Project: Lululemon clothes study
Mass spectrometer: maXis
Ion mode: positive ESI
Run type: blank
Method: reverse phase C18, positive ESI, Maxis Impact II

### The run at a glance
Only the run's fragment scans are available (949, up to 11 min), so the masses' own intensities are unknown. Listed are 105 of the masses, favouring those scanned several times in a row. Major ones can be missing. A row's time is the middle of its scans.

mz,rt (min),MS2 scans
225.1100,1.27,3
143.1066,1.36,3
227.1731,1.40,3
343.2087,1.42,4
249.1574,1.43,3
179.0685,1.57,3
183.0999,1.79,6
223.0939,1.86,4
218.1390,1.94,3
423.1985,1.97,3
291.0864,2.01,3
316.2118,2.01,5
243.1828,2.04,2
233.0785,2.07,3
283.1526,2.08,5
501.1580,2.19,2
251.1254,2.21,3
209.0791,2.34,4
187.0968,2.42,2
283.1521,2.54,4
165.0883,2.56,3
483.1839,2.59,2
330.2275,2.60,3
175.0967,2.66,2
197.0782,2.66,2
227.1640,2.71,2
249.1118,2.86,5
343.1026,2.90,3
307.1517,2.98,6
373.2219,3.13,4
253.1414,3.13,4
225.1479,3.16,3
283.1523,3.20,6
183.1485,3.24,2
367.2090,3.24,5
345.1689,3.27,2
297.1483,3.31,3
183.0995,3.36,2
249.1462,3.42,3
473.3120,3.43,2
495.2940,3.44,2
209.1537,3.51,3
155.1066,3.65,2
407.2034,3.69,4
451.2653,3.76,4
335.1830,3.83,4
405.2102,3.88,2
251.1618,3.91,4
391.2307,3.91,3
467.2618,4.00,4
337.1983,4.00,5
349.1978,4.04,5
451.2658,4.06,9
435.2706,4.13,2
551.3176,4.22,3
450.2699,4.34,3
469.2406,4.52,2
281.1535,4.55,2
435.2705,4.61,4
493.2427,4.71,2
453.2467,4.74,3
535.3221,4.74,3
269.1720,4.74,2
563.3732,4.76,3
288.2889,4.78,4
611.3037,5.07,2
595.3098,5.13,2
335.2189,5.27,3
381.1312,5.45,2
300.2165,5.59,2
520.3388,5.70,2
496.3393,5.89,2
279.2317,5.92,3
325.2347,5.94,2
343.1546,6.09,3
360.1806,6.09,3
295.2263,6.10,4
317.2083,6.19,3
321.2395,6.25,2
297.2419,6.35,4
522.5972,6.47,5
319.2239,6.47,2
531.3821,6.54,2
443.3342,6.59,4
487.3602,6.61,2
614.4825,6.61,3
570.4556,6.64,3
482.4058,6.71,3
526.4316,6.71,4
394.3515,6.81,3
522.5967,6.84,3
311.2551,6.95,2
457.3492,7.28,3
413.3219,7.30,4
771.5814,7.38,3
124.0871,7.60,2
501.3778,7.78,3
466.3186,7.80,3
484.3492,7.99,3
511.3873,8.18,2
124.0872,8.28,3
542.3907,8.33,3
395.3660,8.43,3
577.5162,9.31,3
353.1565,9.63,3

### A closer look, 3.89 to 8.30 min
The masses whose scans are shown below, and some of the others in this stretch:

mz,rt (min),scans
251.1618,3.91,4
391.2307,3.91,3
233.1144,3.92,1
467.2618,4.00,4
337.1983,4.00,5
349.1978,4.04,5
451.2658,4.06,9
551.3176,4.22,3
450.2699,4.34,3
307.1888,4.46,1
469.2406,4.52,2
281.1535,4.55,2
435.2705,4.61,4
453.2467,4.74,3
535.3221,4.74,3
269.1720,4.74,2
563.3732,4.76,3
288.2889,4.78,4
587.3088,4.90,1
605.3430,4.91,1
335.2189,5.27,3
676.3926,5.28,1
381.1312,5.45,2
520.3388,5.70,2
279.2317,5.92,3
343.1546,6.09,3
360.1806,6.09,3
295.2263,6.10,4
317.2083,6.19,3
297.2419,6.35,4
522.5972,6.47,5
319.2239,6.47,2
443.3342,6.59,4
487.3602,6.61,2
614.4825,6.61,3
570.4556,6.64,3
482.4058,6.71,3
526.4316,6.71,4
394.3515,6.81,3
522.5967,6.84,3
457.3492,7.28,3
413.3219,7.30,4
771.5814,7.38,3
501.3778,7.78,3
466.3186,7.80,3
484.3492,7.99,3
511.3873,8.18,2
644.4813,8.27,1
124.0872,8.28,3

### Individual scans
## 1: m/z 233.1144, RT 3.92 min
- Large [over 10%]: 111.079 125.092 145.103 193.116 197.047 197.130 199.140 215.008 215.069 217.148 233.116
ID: Best ion formula, uncertain: C12H18NaO3+. Another ion of the same compound would help confirm this.

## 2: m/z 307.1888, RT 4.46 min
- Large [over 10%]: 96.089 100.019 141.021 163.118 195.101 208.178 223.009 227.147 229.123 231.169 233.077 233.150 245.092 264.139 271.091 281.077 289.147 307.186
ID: Best ion formula, uncertain: C18H27O4+. Another ion of the same compound would help confirm this. Much of the strong signal is not assigned to this ion.

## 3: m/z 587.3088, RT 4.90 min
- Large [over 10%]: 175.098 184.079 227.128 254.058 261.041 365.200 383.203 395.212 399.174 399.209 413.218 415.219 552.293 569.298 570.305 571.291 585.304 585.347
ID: Neutral losses: H2O to 569.298. Candidate ion formulas, none certain: C35H43N2O6+, score 0.53; C30H43N4O8+, score 0.14. The first would be C35H42N2O6 as [M+H]+. If C35H43N2O6+: fragment formulas: 569.298 C35H41N2O5+, 415.219 C23H31N2O5+, 399.209 C26H27N2O2+, 399.174 C25H23N2O3+, 395.212 C27H27N2O+, 383.203 C27H27O2+, 261.041 C13H9O6+, 227.128 C12H19O4+, 175.098 C8H15O4+.

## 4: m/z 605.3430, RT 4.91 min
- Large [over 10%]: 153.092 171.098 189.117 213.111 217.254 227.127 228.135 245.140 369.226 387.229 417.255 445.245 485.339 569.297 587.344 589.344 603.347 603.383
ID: Unknown.

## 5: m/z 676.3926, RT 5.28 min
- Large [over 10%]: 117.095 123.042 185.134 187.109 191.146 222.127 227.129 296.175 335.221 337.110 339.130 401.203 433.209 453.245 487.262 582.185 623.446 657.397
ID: Best ion formula, uncertain: C33H58NO13+. Another ion of the same compound would help confirm this.
Peak formulas, by exact mass:
453.245 C24H37O8+
433.209 C20H33O10+
401.203 C16H33O11+
339.130 C13H23O10+
335.221 C20H31O4+
227.129 C12H19O4+
222.127 C16H16N+
185.134 C14H17+

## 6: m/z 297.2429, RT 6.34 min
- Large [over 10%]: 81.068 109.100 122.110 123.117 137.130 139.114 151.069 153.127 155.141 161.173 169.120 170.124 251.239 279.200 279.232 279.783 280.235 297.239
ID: Ion formula C18H33O3+; adduct and structure open.

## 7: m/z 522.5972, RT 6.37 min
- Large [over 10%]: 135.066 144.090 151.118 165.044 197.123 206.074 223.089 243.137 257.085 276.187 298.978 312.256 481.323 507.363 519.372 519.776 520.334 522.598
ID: Best ion formula, uncertain: C36H76N+. Much of the strong signal is not assigned to this ion.

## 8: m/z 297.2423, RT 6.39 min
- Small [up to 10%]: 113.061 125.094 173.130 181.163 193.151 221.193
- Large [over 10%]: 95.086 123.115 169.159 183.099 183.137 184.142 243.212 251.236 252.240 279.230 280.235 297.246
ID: C18H33O3+; most likely C18H32O3 as [M+H]+. No structure assigned.
Peak formulas, by exact mass:
297.246 C18H33O3+ (precursor)
279.230 C18H31O2+
251.236 C17H31O+
243.212 C18H27+
183.137 C11H19O2+
169.159 C11H21O+
125.094 C8H13O+
113.061 C6H9O2+
95.086 C7H11+

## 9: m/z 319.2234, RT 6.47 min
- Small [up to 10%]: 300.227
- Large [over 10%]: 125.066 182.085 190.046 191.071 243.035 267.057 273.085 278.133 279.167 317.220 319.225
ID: Best ion formula, uncertain: C20H31O3+. A better scan would help confirm this.

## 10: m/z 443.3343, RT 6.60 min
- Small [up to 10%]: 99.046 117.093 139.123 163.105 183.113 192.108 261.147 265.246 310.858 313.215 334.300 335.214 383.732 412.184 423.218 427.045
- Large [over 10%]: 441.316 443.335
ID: Best ion formula, uncertain: C23H48NaO6+. Another ion of the same compound would help confirm this.

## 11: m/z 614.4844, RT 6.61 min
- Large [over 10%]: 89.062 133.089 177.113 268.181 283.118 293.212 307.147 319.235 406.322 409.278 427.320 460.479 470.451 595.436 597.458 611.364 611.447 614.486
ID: Ion formula C31H68NO10+; adduct and structure open. A better scan would help confirm this.

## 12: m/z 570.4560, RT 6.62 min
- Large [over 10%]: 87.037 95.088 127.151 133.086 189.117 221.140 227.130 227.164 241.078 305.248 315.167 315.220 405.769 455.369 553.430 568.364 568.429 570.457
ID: Best ion formula, uncertain: C29H64NO9+. A better scan would help confirm this.

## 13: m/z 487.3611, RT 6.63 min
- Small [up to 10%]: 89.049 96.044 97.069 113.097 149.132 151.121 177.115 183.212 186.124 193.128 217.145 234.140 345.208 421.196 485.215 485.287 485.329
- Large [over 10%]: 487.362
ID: Best ion formula, uncertain: C25H52NaO7+. Another ion of the same compound would help confirm this.

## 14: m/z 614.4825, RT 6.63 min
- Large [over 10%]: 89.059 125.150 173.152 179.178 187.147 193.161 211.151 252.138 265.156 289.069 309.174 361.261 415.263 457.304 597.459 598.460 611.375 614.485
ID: Ion formula C31H68NO10+; adduct and structure open. A better scan would help confirm this.

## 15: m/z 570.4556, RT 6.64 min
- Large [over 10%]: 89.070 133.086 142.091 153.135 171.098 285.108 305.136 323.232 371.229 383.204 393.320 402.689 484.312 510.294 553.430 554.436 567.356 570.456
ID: Ion formula C29H64NO9+; adduct and structure open. A better scan would help confirm this. Much of the strong signal is not assigned to this ion.

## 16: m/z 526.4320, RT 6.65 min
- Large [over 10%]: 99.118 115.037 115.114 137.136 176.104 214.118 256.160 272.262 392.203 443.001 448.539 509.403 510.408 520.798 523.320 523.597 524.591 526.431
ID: Best ion formula, uncertain: C27H60NO8+. A better scan would help confirm this. Much of the strong signal is not assigned to this ion.

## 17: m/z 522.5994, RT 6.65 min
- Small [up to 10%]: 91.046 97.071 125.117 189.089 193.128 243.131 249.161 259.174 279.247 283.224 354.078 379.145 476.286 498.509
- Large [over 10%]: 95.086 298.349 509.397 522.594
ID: Best ion formula, uncertain: C36H76N+. A better scan would help confirm this.

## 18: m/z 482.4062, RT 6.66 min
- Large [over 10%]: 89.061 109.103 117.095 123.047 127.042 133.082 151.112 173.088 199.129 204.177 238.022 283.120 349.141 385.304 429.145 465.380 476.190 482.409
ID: Best ion formula, uncertain: C25H56NO7+. A better scan would help confirm this.

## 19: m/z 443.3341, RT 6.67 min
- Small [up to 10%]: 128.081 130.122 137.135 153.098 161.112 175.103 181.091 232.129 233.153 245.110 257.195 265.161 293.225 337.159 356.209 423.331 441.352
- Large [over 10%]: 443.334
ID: Best ion formula, uncertain: C23H48NaO6+. Another ion of the same compound would help confirm this.

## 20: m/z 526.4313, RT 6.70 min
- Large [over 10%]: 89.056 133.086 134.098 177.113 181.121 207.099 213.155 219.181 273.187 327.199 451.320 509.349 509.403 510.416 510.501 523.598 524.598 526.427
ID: Best ion formula, uncertain: C27H60NO8+. A better scan would help confirm this.

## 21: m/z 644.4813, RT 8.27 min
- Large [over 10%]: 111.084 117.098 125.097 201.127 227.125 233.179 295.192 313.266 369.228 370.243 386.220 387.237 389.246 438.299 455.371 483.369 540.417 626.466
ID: Neutral losses: H2O to 626.466.

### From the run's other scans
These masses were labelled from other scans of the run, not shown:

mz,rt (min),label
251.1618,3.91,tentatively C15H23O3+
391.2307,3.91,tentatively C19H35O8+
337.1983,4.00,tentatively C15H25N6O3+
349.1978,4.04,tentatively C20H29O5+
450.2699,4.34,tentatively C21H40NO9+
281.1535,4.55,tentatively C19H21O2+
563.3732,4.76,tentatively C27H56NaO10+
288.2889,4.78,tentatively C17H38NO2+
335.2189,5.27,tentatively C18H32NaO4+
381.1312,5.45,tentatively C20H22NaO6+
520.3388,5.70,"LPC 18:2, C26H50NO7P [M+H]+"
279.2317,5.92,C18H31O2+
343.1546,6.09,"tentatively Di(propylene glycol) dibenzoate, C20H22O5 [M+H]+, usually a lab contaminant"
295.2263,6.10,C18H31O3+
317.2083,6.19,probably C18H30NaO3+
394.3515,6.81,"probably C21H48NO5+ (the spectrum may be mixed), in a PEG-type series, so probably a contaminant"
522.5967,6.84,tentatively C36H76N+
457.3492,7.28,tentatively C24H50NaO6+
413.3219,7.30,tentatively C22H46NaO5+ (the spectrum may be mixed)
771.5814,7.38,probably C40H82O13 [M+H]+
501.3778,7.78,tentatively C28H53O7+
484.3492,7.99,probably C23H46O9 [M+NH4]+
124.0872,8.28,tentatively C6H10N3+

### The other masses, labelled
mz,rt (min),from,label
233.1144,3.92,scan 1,tentatively C12H18NaO3+
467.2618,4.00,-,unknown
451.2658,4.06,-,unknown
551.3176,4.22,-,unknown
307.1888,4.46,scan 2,tentatively C18H27O4+ (the spectrum may be mixed)
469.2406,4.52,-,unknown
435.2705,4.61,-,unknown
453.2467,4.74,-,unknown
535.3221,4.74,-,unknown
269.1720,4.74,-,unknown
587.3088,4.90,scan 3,unknown
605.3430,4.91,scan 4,unknown
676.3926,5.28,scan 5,tentatively C33H58NO13+
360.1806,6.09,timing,"probably [M+NH4]+ of the molecule that gives 343.1546 (tentatively Di(propylene glycol) dibenzoate), usually a lab contaminant"
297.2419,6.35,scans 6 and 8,probably C18H32O3 [M+H]+
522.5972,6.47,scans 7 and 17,tentatively C36H76N+ (the spectrum may be mixed)
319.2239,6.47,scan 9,tentatively C20H31O3+
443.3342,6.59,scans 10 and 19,tentatively C23H48NaO6+
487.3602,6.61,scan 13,tentatively C25H52NaO7+
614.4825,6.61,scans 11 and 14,"probably C31H68NO10+, in a PEG-type series, so probably a contaminant"
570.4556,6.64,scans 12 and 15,"tentatively C29H64NO9+, in a PEG-type series, so probably a contaminant"
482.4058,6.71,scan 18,"tentatively C25H56NO7+, in a PEG-type series, so probably a contaminant"
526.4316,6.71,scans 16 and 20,"tentatively C27H60NO8+ (the spectrum may be mixed), in a PEG-type series, so probably a contaminant"
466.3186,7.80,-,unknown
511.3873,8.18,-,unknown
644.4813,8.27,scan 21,unknown

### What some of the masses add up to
- At 6.09 min, 2 masses probably come from one molecule, tentatively Di(propylene glycol) dibenzoate (C20H22O5), usually a lab contaminant: 343.1546 [M+H]+ and 360.1806 [M+NH4]+.